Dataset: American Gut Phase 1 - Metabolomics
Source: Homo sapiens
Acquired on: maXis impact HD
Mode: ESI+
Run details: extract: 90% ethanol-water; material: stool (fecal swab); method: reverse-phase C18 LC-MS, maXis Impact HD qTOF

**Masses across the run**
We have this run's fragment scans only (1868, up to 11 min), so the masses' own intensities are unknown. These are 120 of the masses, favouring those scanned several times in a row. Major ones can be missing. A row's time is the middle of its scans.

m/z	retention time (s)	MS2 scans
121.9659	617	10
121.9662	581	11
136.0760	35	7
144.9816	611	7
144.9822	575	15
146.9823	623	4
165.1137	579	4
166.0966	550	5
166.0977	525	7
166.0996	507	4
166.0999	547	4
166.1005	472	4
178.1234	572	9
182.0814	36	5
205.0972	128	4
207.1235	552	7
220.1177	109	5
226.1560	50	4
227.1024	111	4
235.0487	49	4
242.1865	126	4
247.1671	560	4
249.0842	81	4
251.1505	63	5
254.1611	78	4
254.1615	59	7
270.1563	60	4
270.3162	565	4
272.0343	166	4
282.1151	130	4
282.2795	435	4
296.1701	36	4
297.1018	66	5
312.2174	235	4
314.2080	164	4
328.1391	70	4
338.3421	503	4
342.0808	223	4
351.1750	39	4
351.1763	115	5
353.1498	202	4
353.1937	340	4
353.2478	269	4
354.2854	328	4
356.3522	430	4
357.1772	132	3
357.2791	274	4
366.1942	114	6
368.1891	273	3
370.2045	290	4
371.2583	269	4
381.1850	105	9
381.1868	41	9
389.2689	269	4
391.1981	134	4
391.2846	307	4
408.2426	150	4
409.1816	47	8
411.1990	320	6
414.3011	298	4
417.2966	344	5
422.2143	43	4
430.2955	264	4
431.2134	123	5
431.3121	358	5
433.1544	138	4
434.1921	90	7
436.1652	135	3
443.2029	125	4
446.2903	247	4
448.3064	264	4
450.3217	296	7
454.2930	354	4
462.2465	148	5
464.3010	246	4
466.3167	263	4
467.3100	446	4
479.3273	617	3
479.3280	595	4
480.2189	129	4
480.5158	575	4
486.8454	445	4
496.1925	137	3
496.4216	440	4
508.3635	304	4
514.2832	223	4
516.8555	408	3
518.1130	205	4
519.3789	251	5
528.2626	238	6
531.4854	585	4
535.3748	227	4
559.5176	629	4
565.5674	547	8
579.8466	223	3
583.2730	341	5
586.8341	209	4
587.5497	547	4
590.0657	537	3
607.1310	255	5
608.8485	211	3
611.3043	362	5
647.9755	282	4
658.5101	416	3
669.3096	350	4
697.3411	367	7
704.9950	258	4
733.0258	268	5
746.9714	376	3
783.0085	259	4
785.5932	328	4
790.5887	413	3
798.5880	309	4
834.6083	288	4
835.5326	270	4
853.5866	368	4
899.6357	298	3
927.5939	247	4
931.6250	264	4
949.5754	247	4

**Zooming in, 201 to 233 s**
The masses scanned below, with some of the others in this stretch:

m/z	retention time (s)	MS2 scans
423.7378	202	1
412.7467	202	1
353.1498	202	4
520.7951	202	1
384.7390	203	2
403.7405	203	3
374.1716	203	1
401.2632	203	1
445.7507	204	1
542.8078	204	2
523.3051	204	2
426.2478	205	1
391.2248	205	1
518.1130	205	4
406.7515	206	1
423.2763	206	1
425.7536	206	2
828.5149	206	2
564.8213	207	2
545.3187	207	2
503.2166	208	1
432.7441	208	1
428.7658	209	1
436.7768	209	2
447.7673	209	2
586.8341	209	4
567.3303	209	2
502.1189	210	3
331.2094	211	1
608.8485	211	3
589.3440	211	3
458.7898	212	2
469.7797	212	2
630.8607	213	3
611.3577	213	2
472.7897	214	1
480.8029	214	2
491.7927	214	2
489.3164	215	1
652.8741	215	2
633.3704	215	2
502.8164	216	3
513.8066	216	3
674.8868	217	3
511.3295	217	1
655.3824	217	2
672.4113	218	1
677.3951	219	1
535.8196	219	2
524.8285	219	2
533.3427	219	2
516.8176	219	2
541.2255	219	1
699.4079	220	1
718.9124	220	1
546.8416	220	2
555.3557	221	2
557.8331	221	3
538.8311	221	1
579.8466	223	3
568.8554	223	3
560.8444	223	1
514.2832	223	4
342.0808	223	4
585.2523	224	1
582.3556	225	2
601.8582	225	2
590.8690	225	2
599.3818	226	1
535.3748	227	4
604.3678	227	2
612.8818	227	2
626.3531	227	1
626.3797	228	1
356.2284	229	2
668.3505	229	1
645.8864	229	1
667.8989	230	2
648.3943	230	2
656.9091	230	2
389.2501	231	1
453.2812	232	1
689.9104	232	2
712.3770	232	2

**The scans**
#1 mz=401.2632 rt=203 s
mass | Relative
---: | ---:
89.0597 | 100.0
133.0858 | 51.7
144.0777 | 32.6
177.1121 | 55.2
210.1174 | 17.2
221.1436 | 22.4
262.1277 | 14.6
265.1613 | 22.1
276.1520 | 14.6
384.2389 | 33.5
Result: Low-mass fragments fit 133.0858 C6H13O3+, 89.0597 C4H9O2+. Commonly read as 133.0858 (polyethylene glycol unit), 89.0597 (polyethylene glycol unit), though other structures fit. Formula: undetermined. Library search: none.

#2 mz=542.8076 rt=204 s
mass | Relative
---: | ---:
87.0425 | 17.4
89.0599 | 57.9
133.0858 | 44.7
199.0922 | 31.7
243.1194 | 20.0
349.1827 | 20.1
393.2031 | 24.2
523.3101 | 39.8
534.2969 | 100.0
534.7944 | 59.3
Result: Low-mass fragments fit 133.0858 C6H13O3+, 89.0599 C4H9O2+. Commonly read as 133.0858 (polyethylene glycol unit), 89.0599 (polyethylene glycol unit), though other structures fit. Formula: undetermined. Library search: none.

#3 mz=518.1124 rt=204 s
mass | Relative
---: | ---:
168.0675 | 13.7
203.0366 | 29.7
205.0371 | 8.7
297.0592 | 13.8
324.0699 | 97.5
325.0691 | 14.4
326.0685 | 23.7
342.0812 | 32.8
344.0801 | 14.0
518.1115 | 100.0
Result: Tentatively 1-hydroxymidazolam beta-glucuronide, O=C(O)C1OC(OCc2ncc3n2-c2ccc(Cl)cc2C(c2ccccc2F)=NC3)C(O)C(O)C1O or a related isomer (C24H21ClFN3O7, [M+H]+). Class: Benzodiazepines.
Peaks: 168.0675 C5H11FNO4+; 203.0366 C11H8ClN2+; 205.0371 C7H10ClN2O3+; 297.0592 C17H11ClFN2+; 324.0699 C18H12ClFN3+; 325.0691 C16H11N3O5+•; 326.0685 C14H13FNO7+; 342.0812 C18H14ClFN3O+; 344.0801 C17H15ClN3O3+; 518.1115 C24H22ClFN3O7+ (precursor)

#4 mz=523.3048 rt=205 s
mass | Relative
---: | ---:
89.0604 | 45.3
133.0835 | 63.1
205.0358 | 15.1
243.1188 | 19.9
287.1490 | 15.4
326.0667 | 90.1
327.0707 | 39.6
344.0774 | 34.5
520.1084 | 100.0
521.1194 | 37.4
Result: Ion formula probably C32H43O6+. A better scan would help confirm this. Much of the strong signal is not assigned to this ion.

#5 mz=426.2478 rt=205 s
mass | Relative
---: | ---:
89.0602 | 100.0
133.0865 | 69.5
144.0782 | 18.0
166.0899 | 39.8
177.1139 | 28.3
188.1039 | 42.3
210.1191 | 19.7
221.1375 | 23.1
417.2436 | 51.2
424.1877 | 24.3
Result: Low-mass fragments fit 133.0865 C6H13O3+, 89.0602 C4H9O2+. Commonly read as 133.0865 (polyethylene glycol unit), 89.0602 (polyethylene glycol unit), though other structures fit. Formula: undetermined. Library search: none.

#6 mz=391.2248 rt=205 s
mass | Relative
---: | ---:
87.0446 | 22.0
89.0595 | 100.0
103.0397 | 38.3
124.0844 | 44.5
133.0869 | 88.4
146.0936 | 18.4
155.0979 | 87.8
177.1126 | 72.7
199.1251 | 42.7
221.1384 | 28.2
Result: Probably not a sample metabolite as such: magnesium adduct ion, MgC14H36N2O7Na+.

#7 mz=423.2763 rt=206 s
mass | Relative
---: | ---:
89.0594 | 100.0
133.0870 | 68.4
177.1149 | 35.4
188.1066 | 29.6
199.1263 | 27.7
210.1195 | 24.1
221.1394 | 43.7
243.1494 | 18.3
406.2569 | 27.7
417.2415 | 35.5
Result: Low-mass fragments fit 89.0594 C4H9O2+. Commonly read as 89.0594 (polyethylene glycol unit), though other structures fit. Formula: undetermined. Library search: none.

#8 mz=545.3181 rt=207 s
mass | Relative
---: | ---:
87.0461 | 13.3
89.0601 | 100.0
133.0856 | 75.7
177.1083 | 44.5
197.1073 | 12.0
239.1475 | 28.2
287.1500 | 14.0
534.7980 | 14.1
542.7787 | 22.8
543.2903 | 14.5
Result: Ion formula probably C24H49O13+. A better scan would help confirm this.

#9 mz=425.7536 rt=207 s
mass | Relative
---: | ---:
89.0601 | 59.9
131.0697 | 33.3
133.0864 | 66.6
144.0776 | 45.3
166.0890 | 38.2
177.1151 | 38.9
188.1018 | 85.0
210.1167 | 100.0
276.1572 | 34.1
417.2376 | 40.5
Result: Low-mass fragments fit 133.0864 C6H13O3+, 89.0601 C4H9O2+. Commonly read as 133.0864 (polyethylene glycol unit), 89.0601 (polyethylene glycol unit), though other structures fit. Formula: undetermined. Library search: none.

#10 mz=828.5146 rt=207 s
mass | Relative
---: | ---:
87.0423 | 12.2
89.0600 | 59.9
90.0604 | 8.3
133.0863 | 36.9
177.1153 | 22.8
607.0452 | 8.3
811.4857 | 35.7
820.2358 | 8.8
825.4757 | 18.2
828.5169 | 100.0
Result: Ion formula probably C36H78NO19+. A better scan would help confirm this.

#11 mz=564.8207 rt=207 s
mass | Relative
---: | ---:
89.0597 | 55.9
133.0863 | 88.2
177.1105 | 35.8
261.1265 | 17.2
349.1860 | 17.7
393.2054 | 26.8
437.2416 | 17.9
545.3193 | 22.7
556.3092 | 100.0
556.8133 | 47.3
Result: Low-mass fragments fit 133.0863 C6H13O3+, 89.0597 C4H9O2+. Commonly read as 133.0863 (polyethylene glycol unit), 89.0597 (polyethylene glycol unit), though other structures fit. Formula: undetermined. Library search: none.

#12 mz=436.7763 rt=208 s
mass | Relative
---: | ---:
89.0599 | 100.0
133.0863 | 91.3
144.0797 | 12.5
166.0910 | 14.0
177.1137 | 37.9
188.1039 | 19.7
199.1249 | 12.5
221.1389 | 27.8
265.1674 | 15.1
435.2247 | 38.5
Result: Low-mass fragments fit 133.0863 C6H13O3+, 89.0599 C4H9O2+. Commonly read as 133.0863 (polyethylene glycol unit), 89.0599 (polyethylene glycol unit), though other structures fit. Formula: undetermined. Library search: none.

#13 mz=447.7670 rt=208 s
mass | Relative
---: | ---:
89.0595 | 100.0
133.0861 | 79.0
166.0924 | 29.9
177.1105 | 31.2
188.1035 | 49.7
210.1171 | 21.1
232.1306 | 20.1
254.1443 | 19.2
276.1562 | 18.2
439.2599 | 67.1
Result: Low-mass fragments fit 133.0861 C6H13O3+, 89.0595 C4H9O2+. Commonly read as 133.0861 (polyethylene glycol unit), 89.0595 (polyethylene glycol unit), though other structures fit. Formula: undetermined. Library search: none.

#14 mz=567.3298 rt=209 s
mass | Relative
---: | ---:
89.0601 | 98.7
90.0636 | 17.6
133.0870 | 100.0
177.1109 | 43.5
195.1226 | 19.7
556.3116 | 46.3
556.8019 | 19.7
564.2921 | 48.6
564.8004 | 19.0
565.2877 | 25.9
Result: Low-mass fragments fit 89.0601 C4H9O2+. Commonly read as 89.0601 (polyethylene glycol unit), though other structures fit. Formula: undetermined. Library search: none.

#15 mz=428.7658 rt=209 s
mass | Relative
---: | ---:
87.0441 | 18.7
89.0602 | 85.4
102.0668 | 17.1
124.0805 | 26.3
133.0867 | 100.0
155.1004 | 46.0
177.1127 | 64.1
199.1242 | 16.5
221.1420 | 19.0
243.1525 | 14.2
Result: Low-mass fragments fit 133.0867 C6H13O3+, 102.0668 C3H8N3O+, 89.0602 C4H9O2+, 87.0441 C4H7O2+. Commonly read as 133.0867 (polyethylene glycol unit), 89.0602 (polyethylene glycol unit), though other structures fit. Formula: undetermined. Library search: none.

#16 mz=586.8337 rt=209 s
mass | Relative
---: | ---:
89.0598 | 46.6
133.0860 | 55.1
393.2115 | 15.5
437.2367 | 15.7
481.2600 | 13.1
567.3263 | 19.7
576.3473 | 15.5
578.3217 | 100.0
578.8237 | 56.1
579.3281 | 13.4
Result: Low-mass fragments fit 133.0860 C6H13O3+, 89.0598 C4H9O2+. Commonly read as 133.0860 (polyethylene glycol unit), 89.0598 (polyethylene glycol unit), though other structures fit. Formula: undetermined. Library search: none.

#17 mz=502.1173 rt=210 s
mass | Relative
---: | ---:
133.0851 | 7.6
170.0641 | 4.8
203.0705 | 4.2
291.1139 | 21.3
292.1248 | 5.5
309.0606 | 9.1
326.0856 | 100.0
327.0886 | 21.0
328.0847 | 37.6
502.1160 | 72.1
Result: Tentatively Cc1n2c(c[n+]1C1OC(C(=O)[O-])C(O)C(O)C1O)CN=C(c1ccccc1F)c1cc(Cl)ccc1-2 (C24H21ClFN3O6, [M+H]+). Class: Benzodiazepines.
Peaks: 203.0705 C12H11O3+; 292.1248 C18H15FN3+; 326.0856 C18H14ClFN3+; 328.0847 C17H15ClN3O2+; 502.1160 C24H22ClFN3O6+ (precursor)
Candidates for C24H21ClFN3O6 [M+H]+, with the chance of each: Cc1n2c(c[n+]1C1OC(C(=O)[O-])C(O)C(O)C1O)CN=C(c1ccccc1F)c1cc(Cl)ccc1-2 0.64; not listed 0.36

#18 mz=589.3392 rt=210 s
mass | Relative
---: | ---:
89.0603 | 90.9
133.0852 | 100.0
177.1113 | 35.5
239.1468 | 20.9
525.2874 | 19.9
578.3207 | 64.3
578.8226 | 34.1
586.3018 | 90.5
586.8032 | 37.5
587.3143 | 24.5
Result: Low-mass fragments fit 89.0603 C4H9O2+. Commonly read as 89.0603 (polyethylene glycol unit), though other structures fit. Formula: undetermined. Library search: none.

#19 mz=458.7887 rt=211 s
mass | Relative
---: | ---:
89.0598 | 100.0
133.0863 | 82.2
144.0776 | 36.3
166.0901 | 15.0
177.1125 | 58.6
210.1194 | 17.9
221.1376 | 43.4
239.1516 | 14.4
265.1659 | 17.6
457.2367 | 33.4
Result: Low-mass fragments fit 133.0863 C6H13O3+, 89.0598 C4H9O2+. Commonly read as 133.0863 (polyethylene glycol unit), 89.0598 (polyethylene glycol unit), though other structures fit. Formula: undetermined. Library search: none.

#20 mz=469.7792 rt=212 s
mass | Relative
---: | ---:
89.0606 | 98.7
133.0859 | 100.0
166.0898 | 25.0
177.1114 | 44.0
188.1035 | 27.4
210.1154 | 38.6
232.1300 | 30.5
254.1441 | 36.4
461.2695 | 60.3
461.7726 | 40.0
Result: Low-mass fragments fit 133.0859 C6H13O3+. Commonly read as 133.0859 (polyethylene glycol unit), though other structures fit. Formula: undetermined. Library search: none.

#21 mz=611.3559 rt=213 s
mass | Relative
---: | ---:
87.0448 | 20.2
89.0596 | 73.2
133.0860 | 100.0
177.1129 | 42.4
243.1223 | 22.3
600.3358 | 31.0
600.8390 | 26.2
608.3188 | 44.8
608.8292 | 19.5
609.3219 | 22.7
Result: Low-mass fragments fit 133.0860 C6H13O3+, 89.0596 C4H9O2+. Commonly read as 133.0860 (polyethylene glycol unit), 89.0596 (polyethylene glycol unit), though other structures fit. Formula: undetermined. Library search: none.

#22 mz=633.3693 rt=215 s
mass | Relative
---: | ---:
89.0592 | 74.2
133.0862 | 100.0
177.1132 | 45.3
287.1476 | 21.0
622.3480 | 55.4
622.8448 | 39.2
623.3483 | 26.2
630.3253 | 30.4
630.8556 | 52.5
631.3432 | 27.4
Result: Ion formula probably C28H57O15+. A better scan would help confirm this.

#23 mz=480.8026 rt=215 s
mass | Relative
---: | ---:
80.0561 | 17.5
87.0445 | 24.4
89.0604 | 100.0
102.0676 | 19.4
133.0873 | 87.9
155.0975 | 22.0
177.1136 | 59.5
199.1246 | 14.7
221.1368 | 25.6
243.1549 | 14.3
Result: Low-mass fragments fit 87.0445 C4H7O2+. Formula: undetermined. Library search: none.

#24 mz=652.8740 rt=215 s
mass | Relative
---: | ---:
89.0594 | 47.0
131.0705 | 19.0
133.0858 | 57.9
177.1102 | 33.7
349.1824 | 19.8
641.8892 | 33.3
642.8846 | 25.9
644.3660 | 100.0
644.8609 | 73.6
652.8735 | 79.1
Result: Low-mass fragments fit 133.0858 C6H13O3+, 131.0705 C6H11O3+, 89.0594 C4H9O2+. Commonly read as 133.0858 (polyethylene glycol unit), 89.0594 (polyethylene glycol unit), though other structures fit. Formula: undetermined. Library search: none.

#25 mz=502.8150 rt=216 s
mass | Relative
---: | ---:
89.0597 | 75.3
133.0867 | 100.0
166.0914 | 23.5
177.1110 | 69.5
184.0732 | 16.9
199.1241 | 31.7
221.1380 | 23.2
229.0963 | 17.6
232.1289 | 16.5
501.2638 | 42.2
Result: Low-mass fragments fit 133.0867 C6H13O3+, 89.0597 C4H9O2+. Commonly read as 133.0867 (polyethylene glycol unit), 89.0597 (polyethylene glycol unit), though other structures fit. Formula: undetermined. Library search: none.

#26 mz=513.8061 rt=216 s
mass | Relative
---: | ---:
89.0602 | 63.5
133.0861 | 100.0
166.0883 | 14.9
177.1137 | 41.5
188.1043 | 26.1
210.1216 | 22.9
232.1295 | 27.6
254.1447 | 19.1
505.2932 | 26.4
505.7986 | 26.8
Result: Low-mass fragments fit 133.0861 C6H13O3+, 89.0602 C4H9O2+. Commonly read as 133.0861 (polyethylene glycol unit), 89.0602 (polyethylene glycol unit), though other structures fit. Formula: undetermined. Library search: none.

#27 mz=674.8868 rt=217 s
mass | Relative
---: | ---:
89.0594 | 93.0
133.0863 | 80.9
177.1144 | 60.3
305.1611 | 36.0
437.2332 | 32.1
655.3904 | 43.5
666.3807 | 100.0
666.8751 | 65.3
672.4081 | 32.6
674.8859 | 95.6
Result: Low-mass fragments fit 133.0863 C6H13O3+, 89.0594 C4H9O2+. Commonly read as 133.0863 (polyethylene glycol unit), 89.0594 (polyethylene glycol unit), though other structures fit. Formula: undetermined. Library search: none.

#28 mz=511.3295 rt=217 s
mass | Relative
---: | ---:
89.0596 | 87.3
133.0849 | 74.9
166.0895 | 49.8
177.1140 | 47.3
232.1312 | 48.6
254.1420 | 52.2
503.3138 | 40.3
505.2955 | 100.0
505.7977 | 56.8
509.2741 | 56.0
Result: Low-mass fragments fit 89.0596 C4H9O2+. Commonly read as 89.0596 (polyethylene glycol unit), though other structures fit. Formula: undetermined. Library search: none.

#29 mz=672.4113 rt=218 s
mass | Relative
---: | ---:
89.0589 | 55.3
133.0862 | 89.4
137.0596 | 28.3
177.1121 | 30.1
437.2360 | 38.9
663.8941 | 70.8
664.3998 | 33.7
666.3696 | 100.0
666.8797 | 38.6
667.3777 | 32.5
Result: Low-mass fragments fit 133.0862 C6H13O3+. Commonly read as 133.0862 (polyethylene glycol unit), though other structures fit. Formula: undetermined. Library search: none.

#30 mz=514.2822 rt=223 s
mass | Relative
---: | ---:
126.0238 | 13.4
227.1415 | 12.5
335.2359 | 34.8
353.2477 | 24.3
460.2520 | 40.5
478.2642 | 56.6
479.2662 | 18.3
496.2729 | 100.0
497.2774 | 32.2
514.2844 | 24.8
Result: C26H44NO7S+; most likely C26H43NO7S as [M+H]+. No structure assigned. Class: Steroids and steroid derivatives.
Peaks: 353.2477 C24H33O2+; 460.2520 C26H38NO4S+ loss of 3 H2O; 478.2642 C26H40NO5S+ loss of 2 H2O; 496.2729 C26H42NO6S+ loss of H2O; 514.2844 C26H44NO7S+ (precursor)
Candidates for C26H43NO7S [M+H]+, with the chance of each: CC(CCC(=O)NCCS(=O)(=O)O)C1CCC2C3C(=O)C(O)C4CC(O)CCC4(C)C3CCC12C (in silico) 0.11; 7-oxo-taurodeoxycholate, CC(CCC(=O)NCCS(=O)(=O)O)C1CCC2C3C(=O)CC4CC(O)CCC4(C)C3CC(O)C12C 0.09; not listed 0.80

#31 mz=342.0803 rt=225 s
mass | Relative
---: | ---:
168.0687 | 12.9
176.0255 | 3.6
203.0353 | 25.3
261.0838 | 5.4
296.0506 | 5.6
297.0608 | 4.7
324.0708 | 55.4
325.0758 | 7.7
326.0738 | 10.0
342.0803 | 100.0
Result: Level 2: alpha-Hydroxymidazolam | C18H13ClFN3O | [M+H]+ | OCc1ncc2n1-c1ccc(Cl)cc1C(c1ccccc1F)=NC2.
Peaks: 296.0506 C17H10ClFN2+•; 324.0708 C18H12ClFN3+ loss of H2O; 342.0803 C18H14ClFN3O+ (precursor)

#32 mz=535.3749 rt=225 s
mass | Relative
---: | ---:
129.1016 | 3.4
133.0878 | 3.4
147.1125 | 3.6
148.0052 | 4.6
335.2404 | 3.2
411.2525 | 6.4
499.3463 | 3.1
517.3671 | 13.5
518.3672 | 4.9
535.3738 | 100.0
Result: Ion formula probably C30H51N2O6+.

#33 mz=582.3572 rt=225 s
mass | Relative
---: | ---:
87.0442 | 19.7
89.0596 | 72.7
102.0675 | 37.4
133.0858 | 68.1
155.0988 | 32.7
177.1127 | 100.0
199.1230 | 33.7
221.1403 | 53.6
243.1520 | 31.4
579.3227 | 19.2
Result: Low-mass fragments fit 133.0858 C6H13O3+, 89.0596 C4H9O2+, 87.0442 C4H7O2+. Commonly read as 133.0858 (polyethylene glycol unit), 89.0596 (polyethylene glycol unit), though other structures fit. Formula: undetermined. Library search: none.

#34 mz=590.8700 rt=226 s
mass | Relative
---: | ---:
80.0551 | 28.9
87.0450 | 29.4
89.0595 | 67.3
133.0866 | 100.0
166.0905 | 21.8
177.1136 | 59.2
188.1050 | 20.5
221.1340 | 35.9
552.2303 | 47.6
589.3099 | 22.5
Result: Low-mass fragments fit 133.0866 C6H13O3+, 89.0595 C4H9O2+. Commonly read as 133.0866 (polyethylene glycol unit), 89.0595 (polyethylene glycol unit), though other structures fit. Formula: undetermined. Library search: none.

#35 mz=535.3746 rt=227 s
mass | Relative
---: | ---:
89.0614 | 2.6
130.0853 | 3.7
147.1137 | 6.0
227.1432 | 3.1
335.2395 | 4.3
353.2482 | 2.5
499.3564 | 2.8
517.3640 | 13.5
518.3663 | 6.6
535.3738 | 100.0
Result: C30H51N2O6+; most likely C30H50N2O6 as [M+H]+. No structure assigned.

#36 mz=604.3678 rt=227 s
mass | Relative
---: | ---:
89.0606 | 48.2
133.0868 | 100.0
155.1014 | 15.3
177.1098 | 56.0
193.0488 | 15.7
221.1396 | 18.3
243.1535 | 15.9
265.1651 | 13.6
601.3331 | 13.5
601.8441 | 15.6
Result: Ion formula probably C30H54NO11+. A better scan would help confirm this.
Peaks: 89.0606 C4H9O2+; 133.0868 C6H13O3+; 221.1396 C10H21O5+; 265.1651 C12H25O6+

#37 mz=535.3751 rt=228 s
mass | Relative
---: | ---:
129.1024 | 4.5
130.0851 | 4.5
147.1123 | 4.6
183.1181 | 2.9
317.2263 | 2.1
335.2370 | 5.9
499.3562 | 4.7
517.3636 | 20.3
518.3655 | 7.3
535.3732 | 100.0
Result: C30H51N2O6+; most likely C30H50N2O6 as [M+H]+. No structure assigned. Class: Steroids and steroid derivatives.
Peaks: 129.1024 C6H13N2O+; 147.1123 C6H15N2O2+; 183.1181 C14H15+; 517.3636 C30H49N2O5+ loss of H2O; 535.3732 C30H51N2O6+ (precursor)
Candidates for C30H50N2O6 [M+H]+, with the chance of each: CC(CCC(=O)NC(CCCCN)C(=O)O)C1CCC2C3C(=O)CC4CC(O)CCC4(C)C3CC(O)C12C (in silico) 0.18; not listed 0.82

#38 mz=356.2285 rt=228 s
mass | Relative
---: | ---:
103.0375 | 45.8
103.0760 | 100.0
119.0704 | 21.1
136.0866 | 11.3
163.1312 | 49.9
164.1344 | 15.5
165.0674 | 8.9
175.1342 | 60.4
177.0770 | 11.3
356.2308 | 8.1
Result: Low-mass fragments fit 119.0704 C5H11O3+, 103.0760 C5H11O2+. Formula: undetermined. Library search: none.

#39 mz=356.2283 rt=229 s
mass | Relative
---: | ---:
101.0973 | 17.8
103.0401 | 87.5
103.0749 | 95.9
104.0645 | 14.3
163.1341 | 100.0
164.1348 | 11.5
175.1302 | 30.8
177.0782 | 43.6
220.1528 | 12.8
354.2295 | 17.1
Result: Formula: undetermined. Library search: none.

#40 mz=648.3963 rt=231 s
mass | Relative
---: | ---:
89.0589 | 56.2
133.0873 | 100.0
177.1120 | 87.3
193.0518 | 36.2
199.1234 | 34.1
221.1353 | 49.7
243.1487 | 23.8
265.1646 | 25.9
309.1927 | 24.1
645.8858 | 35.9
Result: Ion formula probably C32H58NO12+. A better scan would help confirm this.

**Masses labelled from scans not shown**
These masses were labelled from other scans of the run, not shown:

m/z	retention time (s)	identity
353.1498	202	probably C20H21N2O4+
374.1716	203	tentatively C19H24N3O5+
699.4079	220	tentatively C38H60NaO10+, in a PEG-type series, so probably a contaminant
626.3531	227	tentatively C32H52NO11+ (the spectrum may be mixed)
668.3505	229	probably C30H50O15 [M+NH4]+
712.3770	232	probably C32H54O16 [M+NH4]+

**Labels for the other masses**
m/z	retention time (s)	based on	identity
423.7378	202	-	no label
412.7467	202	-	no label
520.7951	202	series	likely a PEG-type polymer or detergent, one of a series with steps of C2H4O
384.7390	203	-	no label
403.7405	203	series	likely a PEG-type polymer or detergent, one of a series with steps of C2H4O
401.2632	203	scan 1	no label
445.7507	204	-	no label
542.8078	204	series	likely a PEG-type polymer or detergent, one of a series with steps of C2H4O
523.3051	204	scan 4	tentatively C32H43O6+ (the spectrum may be mixed), in a PEG-type series, so probably a contaminant
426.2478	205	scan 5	no label
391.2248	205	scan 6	probably a magnesium adduct ion
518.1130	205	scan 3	tentatively 1-hydroxymidazolam beta-glucuronide or an isomer, C24H21ClFN3O7 [M+H]+
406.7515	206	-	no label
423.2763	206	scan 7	no label
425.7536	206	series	likely a PEG-type polymer or detergent, one of a series with steps of C2H4O
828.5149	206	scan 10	tentatively C36H78NO19+
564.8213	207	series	likely a PEG-type polymer or detergent, one of a series with steps of C2H4O
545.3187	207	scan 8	tentatively C24H49O13+, in a PEG-type series, so probably a contaminant
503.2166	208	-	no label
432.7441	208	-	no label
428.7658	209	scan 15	no label
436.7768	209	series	likely a PEG-type polymer or detergent, one of a series with steps of C2H4O
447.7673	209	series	likely a PEG-type polymer or detergent, one of a series with steps of C2H4O
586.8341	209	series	likely a PEG-type polymer or detergent, one of a series with steps of C2H4O
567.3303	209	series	likely a PEG-type polymer or detergent, one of a series with steps of C2H4O
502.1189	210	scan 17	tentatively Cc1n2c(c[n+]1C1OC(C(=O)[O-])C(O)C(O)C1O)CN=C(c1ccccc1F)c1cc(Cl)ccc1-2, C24H21ClFN3O6 [M+H]+
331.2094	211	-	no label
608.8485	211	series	likely a PEG-type polymer or detergent, one of a series with steps of C2H4O
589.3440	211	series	likely a PEG-type polymer or detergent, one of a series with steps of C2H4O
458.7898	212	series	likely a PEG-type polymer or detergent, one of a series with steps of C2H4O
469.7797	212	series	likely a PEG-type polymer or detergent, one of a series with steps of C2H4O
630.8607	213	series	likely a PEG-type polymer or detergent, one of a series with steps of C2H4O
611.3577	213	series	likely a PEG-type polymer or detergent, one of a series with steps of C2H4O
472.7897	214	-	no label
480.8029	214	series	likely a PEG-type polymer or detergent, one of a series with steps of C2H4O
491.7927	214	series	likely a PEG-type polymer or detergent, one of a series with steps of C2H4O
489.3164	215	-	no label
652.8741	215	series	likely a PEG-type polymer or detergent, one of a series with steps of C2H4O
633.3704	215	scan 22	tentatively C28H57O15+, in a PEG-type series, so probably a contaminant
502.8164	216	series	likely a PEG-type polymer or detergent, one of a series with steps of C2H4O
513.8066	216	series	likely a PEG-type polymer or detergent, one of a series with steps of C2H4O
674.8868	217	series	likely a PEG-type polymer or detergent, one of a series with steps of C2H4O
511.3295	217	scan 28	no label
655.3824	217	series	likely a PEG-type polymer or detergent, one of a series with steps of C2H4O
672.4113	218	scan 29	no label
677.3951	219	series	likely a PEG-type polymer or detergent, one of a series with steps of C2H4O
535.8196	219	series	likely a PEG-type polymer or detergent, one of a series with steps of C2H4O
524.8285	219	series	likely a PEG-type polymer or detergent, one of a series with steps of C2H4O
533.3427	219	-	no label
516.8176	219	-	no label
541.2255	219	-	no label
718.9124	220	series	likely a PEG-type polymer or detergent, one of a series with steps of C2H4O
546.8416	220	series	likely a PEG-type polymer or detergent, one of a series with steps of C2H4O
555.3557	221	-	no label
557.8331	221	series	likely a PEG-type polymer or detergent, one of a series with steps of C2H4O
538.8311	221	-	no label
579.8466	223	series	likely a PEG-type polymer or detergent, one of a series with steps of C2H4O
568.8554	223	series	likely a PEG-type polymer or detergent, one of a series with steps of C2H4O
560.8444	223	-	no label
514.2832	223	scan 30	probably C26H43NO7S [M+H]+
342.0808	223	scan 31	putatively alpha-Hydroxymidazolam, C18H13ClFN3O [M+H]+
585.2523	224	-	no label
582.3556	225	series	likely a PEG-type polymer or detergent, one of a series with steps of C2H4O
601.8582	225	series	likely a PEG-type polymer or detergent, one of a series with steps of C2H4O
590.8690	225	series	likely a PEG-type polymer or detergent, one of a series with steps of C2H4O
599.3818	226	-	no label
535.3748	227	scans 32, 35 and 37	probably C30H50N2O6 [M+H]+
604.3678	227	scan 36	tentatively C30H54NO11+, in a PEG-type series, so probably a contaminant
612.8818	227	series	likely a PEG-type polymer or detergent, one of a series with steps of C2H4O
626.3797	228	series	likely a PEG-type polymer or detergent, one of a series with steps of C2H4O
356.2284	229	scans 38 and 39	no label
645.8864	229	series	likely a PEG-type polymer or detergent, one of a series with steps of C2H4O
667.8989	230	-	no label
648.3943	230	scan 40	tentatively C32H58NO12+, in a PEG-type series, so probably a contaminant
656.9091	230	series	likely a PEG-type polymer or detergent, one of a series with steps of C2H4O
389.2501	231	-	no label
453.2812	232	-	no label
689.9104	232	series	likely a PEG-type polymer or detergent, one of a series with steps of C2H4O